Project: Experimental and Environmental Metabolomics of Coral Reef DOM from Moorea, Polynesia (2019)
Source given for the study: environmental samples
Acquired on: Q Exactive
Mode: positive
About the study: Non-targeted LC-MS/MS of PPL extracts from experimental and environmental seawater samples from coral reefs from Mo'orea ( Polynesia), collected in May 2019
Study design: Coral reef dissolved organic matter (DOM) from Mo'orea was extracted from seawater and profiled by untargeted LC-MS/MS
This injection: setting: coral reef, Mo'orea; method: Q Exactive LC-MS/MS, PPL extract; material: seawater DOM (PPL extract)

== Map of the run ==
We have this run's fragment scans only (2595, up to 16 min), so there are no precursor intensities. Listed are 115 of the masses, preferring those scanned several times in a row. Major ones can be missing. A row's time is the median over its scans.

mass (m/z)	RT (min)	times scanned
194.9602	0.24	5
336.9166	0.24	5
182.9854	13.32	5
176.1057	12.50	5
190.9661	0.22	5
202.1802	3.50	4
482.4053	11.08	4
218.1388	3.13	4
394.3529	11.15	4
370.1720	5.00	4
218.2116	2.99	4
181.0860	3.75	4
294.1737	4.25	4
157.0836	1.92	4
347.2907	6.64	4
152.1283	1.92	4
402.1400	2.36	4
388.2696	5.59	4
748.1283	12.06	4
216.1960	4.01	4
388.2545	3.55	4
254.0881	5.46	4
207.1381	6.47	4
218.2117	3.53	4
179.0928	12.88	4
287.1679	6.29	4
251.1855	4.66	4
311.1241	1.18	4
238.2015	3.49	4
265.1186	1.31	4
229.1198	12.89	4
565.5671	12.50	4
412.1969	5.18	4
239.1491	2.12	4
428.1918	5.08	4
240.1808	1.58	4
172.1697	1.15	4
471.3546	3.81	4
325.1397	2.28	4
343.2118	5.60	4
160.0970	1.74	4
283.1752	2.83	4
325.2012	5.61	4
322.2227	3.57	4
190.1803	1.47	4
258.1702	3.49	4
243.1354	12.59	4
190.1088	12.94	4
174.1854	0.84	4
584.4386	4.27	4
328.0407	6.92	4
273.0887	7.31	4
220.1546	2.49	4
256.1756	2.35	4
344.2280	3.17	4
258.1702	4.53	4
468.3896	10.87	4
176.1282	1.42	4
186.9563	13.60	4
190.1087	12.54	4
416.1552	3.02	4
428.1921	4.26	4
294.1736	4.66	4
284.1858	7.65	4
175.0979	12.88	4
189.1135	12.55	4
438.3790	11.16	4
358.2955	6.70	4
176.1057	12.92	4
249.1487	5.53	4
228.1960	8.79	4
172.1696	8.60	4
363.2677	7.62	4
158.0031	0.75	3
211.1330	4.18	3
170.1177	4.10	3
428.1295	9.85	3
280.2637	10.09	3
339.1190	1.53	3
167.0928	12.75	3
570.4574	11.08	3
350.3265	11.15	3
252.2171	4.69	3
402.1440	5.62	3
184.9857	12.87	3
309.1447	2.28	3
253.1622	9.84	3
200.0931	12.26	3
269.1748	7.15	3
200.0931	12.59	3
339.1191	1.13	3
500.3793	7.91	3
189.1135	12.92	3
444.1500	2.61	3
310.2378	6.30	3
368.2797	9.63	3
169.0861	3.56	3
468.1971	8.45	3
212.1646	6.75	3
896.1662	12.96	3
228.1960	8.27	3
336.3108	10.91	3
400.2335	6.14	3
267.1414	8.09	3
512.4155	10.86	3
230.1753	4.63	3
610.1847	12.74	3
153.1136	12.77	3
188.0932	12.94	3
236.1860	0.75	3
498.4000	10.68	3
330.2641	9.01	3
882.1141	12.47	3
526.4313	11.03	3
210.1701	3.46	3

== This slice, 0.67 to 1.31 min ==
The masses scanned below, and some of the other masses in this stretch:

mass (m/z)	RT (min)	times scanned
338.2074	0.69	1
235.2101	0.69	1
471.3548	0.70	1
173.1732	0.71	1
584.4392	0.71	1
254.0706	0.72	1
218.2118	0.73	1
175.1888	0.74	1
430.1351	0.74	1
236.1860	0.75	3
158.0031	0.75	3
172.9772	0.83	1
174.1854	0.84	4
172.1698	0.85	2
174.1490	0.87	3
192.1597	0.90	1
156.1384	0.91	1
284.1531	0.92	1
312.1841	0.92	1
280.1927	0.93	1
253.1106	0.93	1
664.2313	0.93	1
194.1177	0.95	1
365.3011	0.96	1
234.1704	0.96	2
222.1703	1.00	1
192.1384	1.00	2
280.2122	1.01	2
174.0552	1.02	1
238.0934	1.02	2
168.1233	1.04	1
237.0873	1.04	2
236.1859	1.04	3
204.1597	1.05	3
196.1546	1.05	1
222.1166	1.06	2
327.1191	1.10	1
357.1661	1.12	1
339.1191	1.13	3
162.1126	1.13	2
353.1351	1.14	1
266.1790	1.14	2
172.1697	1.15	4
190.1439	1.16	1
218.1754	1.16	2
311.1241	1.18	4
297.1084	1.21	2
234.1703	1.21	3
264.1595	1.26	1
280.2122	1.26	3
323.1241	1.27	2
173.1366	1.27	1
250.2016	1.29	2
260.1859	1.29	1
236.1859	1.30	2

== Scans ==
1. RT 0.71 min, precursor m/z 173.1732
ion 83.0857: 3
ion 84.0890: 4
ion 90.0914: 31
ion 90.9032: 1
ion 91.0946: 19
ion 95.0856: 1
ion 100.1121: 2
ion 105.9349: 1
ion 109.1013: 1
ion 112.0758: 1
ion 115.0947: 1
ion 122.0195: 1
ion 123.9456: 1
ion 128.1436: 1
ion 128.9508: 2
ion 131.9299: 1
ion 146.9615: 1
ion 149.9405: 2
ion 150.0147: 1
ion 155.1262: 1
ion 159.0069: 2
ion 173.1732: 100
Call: Likely formula C10H21NO ([M+H]+, ion C10H22NO+). The selected precursor is its M+1 isotope peak.

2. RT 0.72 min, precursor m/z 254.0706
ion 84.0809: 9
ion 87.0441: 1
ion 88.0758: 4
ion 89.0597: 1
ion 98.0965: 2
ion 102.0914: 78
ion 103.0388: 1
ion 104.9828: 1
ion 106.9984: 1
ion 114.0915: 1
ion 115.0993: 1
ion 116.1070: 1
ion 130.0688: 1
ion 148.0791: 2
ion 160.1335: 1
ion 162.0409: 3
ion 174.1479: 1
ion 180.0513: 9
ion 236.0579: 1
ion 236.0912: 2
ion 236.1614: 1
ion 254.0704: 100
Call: Precursor ion composition C9H12N5O2S+; no structure assigned.
Peaks:
- 254.0704 precursor
- 180.0513 C6H6N5O2+ loss of C3H6S
- 84.0809 C5H10N+

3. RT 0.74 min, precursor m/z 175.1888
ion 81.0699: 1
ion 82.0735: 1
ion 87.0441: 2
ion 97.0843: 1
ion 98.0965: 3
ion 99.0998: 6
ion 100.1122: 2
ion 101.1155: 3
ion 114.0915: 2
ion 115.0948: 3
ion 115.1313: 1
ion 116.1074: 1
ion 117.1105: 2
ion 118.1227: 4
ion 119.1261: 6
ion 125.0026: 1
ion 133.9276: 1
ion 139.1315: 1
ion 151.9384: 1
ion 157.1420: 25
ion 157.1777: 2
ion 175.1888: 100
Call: Ion formula C10H24NO+; adduct and structure open. The selected precursor is its M+1 isotope peak.

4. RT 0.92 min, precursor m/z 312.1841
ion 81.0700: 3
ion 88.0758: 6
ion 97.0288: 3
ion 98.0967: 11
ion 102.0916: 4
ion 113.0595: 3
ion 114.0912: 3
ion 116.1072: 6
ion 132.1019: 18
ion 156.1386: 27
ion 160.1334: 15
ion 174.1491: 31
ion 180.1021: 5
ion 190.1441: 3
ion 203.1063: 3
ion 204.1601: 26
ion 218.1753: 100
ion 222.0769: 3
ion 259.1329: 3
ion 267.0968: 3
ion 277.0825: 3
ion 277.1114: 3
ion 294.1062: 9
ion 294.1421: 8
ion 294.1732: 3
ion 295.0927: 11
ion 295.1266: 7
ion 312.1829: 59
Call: Ranked ion formulas (unconfirmed): C13H30NO5S+ 0.88. The first would be C13H29NO5S as [M+H]+. If C13H30NO5S+: peaks explained: 218.1753 C11H24NO3+, 204.1601 C10H22NO3+, 180.1021 C10H14NO2+, 174.1491 C9H20NO2+, 160.1334 C8H18NO2+, 156.1386 C9H18NO+, 132.1019 C6H14NO2+, 116.1072 C6H14NO+, 98.0967 C6H12N+, 88.0758 C4H10NO+.

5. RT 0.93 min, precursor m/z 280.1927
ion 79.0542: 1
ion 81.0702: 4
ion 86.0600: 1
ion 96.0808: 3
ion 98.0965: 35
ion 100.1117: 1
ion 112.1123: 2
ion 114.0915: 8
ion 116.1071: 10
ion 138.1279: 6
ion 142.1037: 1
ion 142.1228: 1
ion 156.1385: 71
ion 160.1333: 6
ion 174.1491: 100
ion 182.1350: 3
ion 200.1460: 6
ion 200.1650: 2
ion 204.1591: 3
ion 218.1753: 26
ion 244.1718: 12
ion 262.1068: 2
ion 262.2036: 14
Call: Neutral losses: 2 H2O to 244.1718. Low-mass fragments fit 174.1491 C9H20NO2+, 160.1333 C8H18NO2+, 156.1385 C9H18NO+, 138.1279 C9H16N+, 116.1071 C6H14NO+, 114.0915 C6H12NO+, 98.0965 C6H12N+.

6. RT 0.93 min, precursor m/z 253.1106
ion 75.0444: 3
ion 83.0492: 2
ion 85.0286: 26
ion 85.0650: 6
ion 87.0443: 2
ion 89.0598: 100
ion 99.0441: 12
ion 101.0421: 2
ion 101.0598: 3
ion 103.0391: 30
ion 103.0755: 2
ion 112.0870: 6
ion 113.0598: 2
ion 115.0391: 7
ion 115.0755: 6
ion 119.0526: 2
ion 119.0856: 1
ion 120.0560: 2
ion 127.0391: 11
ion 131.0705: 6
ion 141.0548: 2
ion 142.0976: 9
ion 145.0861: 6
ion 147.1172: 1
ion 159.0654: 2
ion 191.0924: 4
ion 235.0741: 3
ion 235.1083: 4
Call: Low-mass fragments fit 145.0861 C7H13O3+, 142.0976 C6H12N3O+, 131.0705 C6H11O3+, 115.0755 C6H11O2+, 112.0870 C5H10N3+, 103.0391 C4H7O3+, 89.0598 C4H9O2+, 85.0650 C5H9O+. Ranked ion formulas (unconfirmed): C10H21O5S+ 0.16.

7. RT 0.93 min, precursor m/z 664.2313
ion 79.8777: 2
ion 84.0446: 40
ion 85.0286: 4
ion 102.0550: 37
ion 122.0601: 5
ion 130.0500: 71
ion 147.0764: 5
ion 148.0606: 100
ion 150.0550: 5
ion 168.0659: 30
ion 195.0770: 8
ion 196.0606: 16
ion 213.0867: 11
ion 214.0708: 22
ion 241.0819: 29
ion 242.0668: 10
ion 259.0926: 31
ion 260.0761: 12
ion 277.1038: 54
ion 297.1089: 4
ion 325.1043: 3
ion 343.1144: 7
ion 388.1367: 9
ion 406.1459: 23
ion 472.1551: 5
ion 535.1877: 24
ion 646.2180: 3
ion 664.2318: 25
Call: Likely formula C25H37N5O16 ([M+H]+, ion C25H38N5O16+). Likely class: Carboxylic acids and derivatives.
Possible structures for C25H37N5O16 [M+H]+ (probability):
- gamma-Glu-gamma-Glu-gamma-Glu-gamma-Glu-Glu, NC(CCC(=O)NC(CCC(=O)NC(CCC(=O)NC(CCC(=O)NC(CCC(=O)O)C(=O)O)C(=O)O)C(=O)O)C(=O)O)C(=O)O 0.23
- NC(CCC(=O)NC(CCC(=O)O)C(=O)NC(CCC(=O)NC(CCC(=O)NC(CCC(=O)O)C(=O)O)C(=O)O)C(=O)O)C(=O)O 0.06
- NC(CCC(=O)NC(CCC(=O)NC(CCC(=O)O)C(=O)NC(CCC(=O)NC(CCC(=O)O)C(=O)O)C(=O)O)C(=O)O)C(=O)O 0.04
- NC(CCC(=O)NC(CCC(=O)NC(CCC(=O)O)C(=O)NC(CCC(=O)O)C(=O)NC(CCC(=O)O)C(=O)O)C(=O)O)C(=O)O 0.04
- none of these 0.63
Peaks:
- 664.2318 precursor
- 535.1877 C20H31N4O13+
- 406.1459 C15H24N3O10+
- 343.1144 C14H19N2O8+
- 277.1038 C10H17N2O7+
- 260.0761 C10H14NO7+
- 259.0926 C10H15N2O6+
- 241.0819 C10H13N2O5+
- 214.0708 C9H12NO5+
- 213.0867 C9H13N2O4+
- 196.0606 C9H10NO4+
- 195.0770 C9H11N2O3+
- 168.0659 C8H10NO3+
- 150.0550 C8H8NO2+
- 148.0606 C5H10NO4+
- 147.0764 C5H11N2O3+
- 130.0500 C5H8NO3+
- 122.0601 C7H8NO+
- 102.0550 C4H8NO2+
- 84.0446 C4H6NO+

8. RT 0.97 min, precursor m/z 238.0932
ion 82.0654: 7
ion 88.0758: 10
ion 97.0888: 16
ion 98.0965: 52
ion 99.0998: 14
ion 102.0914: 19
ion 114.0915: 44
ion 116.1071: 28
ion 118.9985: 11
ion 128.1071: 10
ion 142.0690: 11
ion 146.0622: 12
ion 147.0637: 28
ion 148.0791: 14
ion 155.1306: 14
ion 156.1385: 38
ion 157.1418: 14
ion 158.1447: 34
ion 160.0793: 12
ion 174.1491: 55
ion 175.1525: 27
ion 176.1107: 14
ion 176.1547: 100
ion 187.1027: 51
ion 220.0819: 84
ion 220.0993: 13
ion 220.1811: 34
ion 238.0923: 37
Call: Neutral losses: H2O to 220.0819. Low-mass fragments fit 102.0914 C5H12NO+, 88.0758 C4H10NO+.

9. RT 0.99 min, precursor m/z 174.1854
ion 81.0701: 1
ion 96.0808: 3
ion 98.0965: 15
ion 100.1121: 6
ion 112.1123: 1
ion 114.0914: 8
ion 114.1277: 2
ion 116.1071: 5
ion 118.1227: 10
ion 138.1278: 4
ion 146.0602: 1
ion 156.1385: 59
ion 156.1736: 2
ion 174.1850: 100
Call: Likely formula C10H23NO ([M+H]+, ion C10H24NO+).

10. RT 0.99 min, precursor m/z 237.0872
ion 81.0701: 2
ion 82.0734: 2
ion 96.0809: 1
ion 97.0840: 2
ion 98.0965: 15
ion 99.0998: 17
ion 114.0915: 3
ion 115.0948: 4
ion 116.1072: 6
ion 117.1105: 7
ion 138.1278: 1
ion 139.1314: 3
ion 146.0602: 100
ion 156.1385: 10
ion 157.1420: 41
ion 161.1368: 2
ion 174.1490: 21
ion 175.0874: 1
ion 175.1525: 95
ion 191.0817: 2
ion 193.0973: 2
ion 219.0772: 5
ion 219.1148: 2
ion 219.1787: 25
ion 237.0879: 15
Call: Ion formula C11H13N2O4+; adduct and structure open. A better scan would help confirm this.

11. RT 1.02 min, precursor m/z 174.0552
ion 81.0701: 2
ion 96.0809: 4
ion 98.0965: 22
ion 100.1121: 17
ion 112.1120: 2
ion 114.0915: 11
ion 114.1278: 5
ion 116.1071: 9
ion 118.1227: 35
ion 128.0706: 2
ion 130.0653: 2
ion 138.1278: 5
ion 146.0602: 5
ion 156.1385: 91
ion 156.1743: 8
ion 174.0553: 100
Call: Ion formula C10H8NO2+; adduct and structure open. A better scan would help confirm this.

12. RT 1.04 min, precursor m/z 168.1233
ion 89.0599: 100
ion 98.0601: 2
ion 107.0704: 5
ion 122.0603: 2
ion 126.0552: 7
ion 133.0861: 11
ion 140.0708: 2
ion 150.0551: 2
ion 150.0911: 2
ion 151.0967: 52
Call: Likely Triethylene glycol, OCCOCCOCCO (C6H14O4, [M+NH4]+). Likely class: Organooxygen compounds.
Possible structures for C6H14O4 [M+NH4]+ (probability):
- Triethylene glycol, OCCOCCOCCO 0.81
- none of these 0.19
Peaks:
- 151.0967 C6H15O4+ loss of NH3
- 133.0861 C6H13O3+ loss of H2O + NH3
- 107.0704 C4H11O3+ (piece *OCCOCCO)
- 89.0599 C4H9O2+ (piece *CCOCCO)

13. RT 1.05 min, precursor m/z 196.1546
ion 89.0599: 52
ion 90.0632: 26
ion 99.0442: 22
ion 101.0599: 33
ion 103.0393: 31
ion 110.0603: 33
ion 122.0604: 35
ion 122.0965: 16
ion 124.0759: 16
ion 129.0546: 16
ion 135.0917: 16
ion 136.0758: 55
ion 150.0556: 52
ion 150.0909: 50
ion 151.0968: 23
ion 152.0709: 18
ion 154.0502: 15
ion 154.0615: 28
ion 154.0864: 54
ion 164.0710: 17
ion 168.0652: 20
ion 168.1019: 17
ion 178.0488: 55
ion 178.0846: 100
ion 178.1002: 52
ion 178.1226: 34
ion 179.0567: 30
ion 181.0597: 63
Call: Tentative composition C8H22NO4+. A better scan would help confirm this.

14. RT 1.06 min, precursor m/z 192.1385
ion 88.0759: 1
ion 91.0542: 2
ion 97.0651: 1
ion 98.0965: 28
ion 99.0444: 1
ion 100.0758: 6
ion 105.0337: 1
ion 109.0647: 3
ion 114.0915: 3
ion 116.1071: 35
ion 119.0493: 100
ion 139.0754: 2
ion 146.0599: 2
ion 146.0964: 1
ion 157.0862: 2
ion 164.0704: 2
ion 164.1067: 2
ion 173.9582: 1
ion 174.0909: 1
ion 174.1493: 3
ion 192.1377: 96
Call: Likely DEET, CCN(CC)C(=O)c1cccc(C)c1 (C12H17NO, [M+H]+). Likely class: Benzene and substituted derivatives.
Possible structures for C12H17NO [M+H]+ (probability):
- DEET, CCN(CC)C(=O)c1cccc(C)c1 0.78
- N,N-diethyl-4-methylbenzamide, CCN(CC)C(=O)c1ccc(C)cc1 0.05
- none of these 0.17
Peaks:
- 192.1377 precursor
- 119.0493 C8H7O+ (piece *C(=O)c1cccc(C)c1)
- 116.1071 C6H14NO+ loss of C6H4
- 100.0758 C5H10NO+ (piece *C(=O)N(CC)CC)
- 98.0965 C6H12N+ loss of C6H6O

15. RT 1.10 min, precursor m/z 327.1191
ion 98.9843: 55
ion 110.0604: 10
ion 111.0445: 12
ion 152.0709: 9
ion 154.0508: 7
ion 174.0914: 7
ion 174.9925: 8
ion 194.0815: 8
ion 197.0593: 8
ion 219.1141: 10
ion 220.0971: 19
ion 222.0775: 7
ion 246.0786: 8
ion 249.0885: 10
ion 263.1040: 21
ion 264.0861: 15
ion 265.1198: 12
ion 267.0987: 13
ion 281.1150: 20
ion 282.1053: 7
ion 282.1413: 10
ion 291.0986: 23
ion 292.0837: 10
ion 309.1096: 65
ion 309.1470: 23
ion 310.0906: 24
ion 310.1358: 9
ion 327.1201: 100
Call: Ion formula C14H19N2O7+; adduct and structure open.

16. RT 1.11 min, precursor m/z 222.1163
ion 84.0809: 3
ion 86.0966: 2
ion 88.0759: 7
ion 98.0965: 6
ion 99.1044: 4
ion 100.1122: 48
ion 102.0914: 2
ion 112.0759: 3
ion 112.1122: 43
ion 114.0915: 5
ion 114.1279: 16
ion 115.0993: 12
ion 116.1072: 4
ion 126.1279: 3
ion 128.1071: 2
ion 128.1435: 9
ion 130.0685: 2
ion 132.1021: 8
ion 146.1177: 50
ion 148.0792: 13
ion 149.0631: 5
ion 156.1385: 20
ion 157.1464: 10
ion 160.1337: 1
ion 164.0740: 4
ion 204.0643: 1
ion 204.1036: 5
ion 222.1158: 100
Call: Ranked ion formulas (unconfirmed): C9H20NO3S+ 0.74. The first would be C9H19NO3S as [M+H]+. If C9H20NO3S+: fragment formulas: 164.0740 C6H14NO2S+, 156.1385 C9H18NO+, 149.0631 C6H13O2S+, 148.0792 C6H14NOS+, 146.1177 C7H16NO2+, 132.1021 C6H14NO2+, 128.1435 C8H18N+, 128.1071 C7H14NO+, 126.1279 C8H16N+, 116.1072 C6H14NO+, 114.1279 C7H16N+, 114.0915 C6H12NO+, 112.1122 C7H14N+, 112.0759 C6H10NO+, 100.1122 C6H14N+, 98.0965 C6H12N+, 88.0759 C4H10NO+, 84.0809 C5H10N+.

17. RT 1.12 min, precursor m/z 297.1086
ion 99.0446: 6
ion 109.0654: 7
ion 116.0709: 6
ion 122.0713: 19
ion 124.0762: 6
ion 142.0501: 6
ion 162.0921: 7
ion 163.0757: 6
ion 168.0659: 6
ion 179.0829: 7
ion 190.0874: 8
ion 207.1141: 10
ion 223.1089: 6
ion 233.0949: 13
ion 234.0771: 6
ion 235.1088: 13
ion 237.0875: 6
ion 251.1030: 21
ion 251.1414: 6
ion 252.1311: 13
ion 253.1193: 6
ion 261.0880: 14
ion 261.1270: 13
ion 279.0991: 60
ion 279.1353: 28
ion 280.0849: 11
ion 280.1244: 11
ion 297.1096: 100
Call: Ion formula C13H17N2O6+; adduct and structure open. A better scan would help confirm this.

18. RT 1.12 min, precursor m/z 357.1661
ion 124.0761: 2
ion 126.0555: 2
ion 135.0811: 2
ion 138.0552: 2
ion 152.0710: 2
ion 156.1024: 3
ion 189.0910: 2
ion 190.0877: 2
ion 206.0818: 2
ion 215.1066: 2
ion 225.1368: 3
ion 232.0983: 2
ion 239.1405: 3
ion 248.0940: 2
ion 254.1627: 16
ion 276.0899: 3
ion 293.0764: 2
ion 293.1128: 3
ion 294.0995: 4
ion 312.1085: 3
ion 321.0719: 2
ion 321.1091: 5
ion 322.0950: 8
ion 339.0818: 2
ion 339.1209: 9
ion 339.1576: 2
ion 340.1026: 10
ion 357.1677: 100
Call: Neutral losses: C2H7N to 312.1085. Low-mass fragments fit 156.1024 C8H14NO2+, 152.0710 C8H10NO2+, 138.0552 C7H8NO2+, 126.0555 C6H8NO2+, 124.0761 C7H10NO+.

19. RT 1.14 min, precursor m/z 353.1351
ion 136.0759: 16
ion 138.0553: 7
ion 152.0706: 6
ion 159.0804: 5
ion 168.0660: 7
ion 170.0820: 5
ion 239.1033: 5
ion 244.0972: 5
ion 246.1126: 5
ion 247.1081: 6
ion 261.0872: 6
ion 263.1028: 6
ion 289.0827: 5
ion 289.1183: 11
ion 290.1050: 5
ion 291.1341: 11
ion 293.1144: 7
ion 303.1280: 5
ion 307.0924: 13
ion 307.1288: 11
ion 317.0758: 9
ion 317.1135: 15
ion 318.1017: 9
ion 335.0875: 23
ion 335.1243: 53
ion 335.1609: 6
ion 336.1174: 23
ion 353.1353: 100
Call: Tentative composition C16H21N2O7+.
Peaks:
- 353.1353 precursor
- 335.1243 C16H19N2O6+ loss of H2O
- 317.1135 C16H17N2O5+ loss of 2 H2O
- 307.1288 C15H19N2O5+ loss of CH2O2
- 307.0924 C14H15N2O6+ loss of C2H6O
- 293.1144 C14H17N2O5+ loss of C2H4O2
- 291.1341 C15H19N2O4+ loss of CH2O3
- 289.1183 C15H17N2O4+ loss of CH2O2 + H2O
- 289.0827 C14H13N2O5+
- 263.1028 C13H15N2O4+ loss of C3H6O3
- 261.0872 C13H13N2O4+ loss of C3H8O3
- 247.1081 C13H15N2O3+
- 246.1126 C14H16NO3+
- 244.0972 C14H14NO3+
- 239.1033 C11H15N2O4+
- 170.0820 C8H12NO3+
- 168.0660 C8H10NO3+
- 159.0804 C11H11O+
- 152.0706 C8H10NO2+
- 138.0553 C7H8NO2+
- 136.0759 C8H10NO+

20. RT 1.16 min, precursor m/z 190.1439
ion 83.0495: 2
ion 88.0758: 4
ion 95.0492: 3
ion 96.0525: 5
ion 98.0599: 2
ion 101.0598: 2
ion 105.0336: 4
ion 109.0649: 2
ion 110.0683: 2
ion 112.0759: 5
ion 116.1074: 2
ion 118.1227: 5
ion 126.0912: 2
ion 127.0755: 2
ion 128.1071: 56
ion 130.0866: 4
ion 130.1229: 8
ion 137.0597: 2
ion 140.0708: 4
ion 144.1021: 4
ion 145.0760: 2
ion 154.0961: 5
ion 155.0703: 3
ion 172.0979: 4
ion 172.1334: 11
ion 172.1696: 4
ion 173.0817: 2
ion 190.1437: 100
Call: Likely formula C9H19NO3 ([M+H]+, ion C9H20NO3+).
Peaks:
- 190.1437 precursor
- 172.1334 C9H18NO2+ loss of H2O
- 144.1021 C7H14NO2+ loss of C2H6O
- 130.1229 C7H16NO+ loss of C2H4O2
- 130.0866 C6H12NO2+ loss of C3H8O
- 128.1071 C7H14NO+ loss of C2H6O2
- 118.1227 C6H16NO+ loss of C3H4O2
- 112.0759 C6H10NO+
- 101.0598 C5H9O2+ loss of C4H11NO
- 95.0492 C6H7O+
- 88.0758 C4H10NO+

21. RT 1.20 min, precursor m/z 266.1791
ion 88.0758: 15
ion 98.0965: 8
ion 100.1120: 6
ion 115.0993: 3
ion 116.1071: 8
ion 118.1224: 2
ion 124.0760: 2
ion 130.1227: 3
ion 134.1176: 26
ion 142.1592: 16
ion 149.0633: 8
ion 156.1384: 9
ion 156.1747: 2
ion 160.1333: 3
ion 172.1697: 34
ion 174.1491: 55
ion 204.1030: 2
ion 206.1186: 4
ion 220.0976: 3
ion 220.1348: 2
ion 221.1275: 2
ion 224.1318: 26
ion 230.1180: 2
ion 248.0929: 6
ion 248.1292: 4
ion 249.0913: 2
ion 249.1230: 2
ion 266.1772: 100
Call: Neutral losses: C3H6 to 224.1318. Low-mass fragments fit 174.1491 C9H20NO2+, 172.1697 C10H22NO+, 142.1592 C9H20N+, 134.1176 C6H16NO2+, 130.1227 C7H16NO+, 116.1071 C6H14NO+, 100.1120 C6H14N+, 88.0758 C4H10NO+.

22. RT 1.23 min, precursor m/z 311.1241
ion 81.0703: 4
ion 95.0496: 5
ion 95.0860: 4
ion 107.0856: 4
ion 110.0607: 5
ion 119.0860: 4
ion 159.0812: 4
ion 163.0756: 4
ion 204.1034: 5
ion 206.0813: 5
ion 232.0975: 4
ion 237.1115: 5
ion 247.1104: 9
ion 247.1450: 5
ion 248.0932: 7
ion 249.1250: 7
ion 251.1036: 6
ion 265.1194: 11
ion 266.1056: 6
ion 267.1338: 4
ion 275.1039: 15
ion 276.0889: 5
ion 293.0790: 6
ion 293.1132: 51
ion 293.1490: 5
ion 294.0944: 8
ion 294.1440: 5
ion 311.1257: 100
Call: Likely formula C14H18N2O6 ([M+H]+, ion C14H19N2O6+).
Peaks:
- 311.1257 precursor
- 293.1132 C14H17N2O5+ loss of H2O
- 267.1338 C13H19N2O4+ loss of CO2
- 265.1194 C13H17N2O4+ loss of CH2O2
- 251.1036 C12H15N2O4+ loss of C2H4O2
- 237.1115 C13H17O4+ loss of CH2N2O2
- 232.0975 C13H14NO3+ loss of CH5NO3
- 206.0813 C11H12NO3+
- 163.0756 C10H11O2+
- 159.0812 C11H11O+
- 119.0860 C9H11+
- 110.0607 C6H8NO+
- 107.0856 C8H11+
- 95.0860 C7H11+
- 95.0496 C6H7O+
- 81.0703 C6H9+

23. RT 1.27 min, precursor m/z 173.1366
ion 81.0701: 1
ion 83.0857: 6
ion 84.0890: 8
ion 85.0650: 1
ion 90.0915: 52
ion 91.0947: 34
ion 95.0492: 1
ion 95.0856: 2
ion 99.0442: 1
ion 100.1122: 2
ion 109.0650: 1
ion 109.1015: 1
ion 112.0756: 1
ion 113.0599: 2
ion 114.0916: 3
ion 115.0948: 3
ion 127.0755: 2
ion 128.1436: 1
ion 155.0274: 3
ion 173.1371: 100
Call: Ion formula C9H18NO2+; adduct and structure open. The selected precursor is its M+1 isotope peak.

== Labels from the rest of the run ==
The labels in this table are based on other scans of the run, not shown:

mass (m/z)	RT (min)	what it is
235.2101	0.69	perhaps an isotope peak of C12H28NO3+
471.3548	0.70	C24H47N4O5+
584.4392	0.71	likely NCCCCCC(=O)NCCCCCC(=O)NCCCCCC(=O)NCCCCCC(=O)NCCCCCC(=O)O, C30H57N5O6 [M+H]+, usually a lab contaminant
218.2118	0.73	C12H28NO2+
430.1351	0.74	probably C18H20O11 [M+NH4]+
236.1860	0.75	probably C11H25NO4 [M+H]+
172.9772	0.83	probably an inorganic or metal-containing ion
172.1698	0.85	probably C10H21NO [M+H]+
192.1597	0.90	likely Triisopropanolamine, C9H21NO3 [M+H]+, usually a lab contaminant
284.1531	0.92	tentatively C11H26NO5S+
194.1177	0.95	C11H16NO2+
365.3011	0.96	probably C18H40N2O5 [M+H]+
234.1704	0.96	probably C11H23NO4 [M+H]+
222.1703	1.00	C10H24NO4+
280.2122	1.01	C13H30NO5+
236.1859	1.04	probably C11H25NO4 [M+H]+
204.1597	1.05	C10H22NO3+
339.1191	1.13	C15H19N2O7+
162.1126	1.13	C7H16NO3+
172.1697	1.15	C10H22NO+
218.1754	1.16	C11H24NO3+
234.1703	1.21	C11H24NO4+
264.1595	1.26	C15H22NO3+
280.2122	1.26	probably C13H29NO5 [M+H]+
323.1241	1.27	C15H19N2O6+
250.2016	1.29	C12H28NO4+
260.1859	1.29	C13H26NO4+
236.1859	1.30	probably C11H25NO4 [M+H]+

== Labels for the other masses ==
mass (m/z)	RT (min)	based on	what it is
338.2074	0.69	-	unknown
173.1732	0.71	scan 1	perhaps an isotope peak of C10H22NO+
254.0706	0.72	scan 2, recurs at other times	C9H12N5O2S+ (perhaps background, or a peak's tail)
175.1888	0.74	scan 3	perhaps an isotope peak of C10H24NO+
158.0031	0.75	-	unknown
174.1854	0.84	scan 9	probably C10H23NO [M+H]+
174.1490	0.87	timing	probably [M+H-H2O]+ of the molecule that gives 192.1597 (likely Triisopropanolamine), usually a lab contaminant
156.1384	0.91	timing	probably [M+H-2H2O]+ of the molecule that gives 192.1597 (likely Triisopropanolamine), usually a lab contaminant
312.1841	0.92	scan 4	unknown
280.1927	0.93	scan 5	unknown
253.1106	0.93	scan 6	unknown
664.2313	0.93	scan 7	probably C25H37N5O16 [M+H]+
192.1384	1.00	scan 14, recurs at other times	likely DEET, C12H17NO [M+H]+ (perhaps background, or a peak's tail)
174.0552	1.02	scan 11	probably C10H8NO2+
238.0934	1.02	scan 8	unknown
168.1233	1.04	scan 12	likely Triethylene glycol, C6H14O4 [M+NH4]+, usually a lab contaminant
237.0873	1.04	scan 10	probably C11H13N2O4+
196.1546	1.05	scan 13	tentatively C8H22NO4+
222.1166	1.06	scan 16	unknown
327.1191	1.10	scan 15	probably C14H19N2O7+
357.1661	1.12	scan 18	unknown
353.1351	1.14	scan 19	tentatively C16H21N2O7+
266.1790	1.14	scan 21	unknown
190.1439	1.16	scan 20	probably C9H19NO3 [M+H]+
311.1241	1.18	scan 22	probably C14H18N2O6 [M+H]+
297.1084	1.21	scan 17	probably C13H17N2O6+
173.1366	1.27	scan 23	perhaps an isotope peak of C9H18NO2+

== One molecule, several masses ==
- At 0.90 min, 3 masses probably come from one molecule, likely Triisopropanolamine (C9H21NO3), usually a lab contaminant: 192.1597 [M+H]+, 174.1490 [M+H-H2O]+ and 156.1384 [M+H-2H2O]+.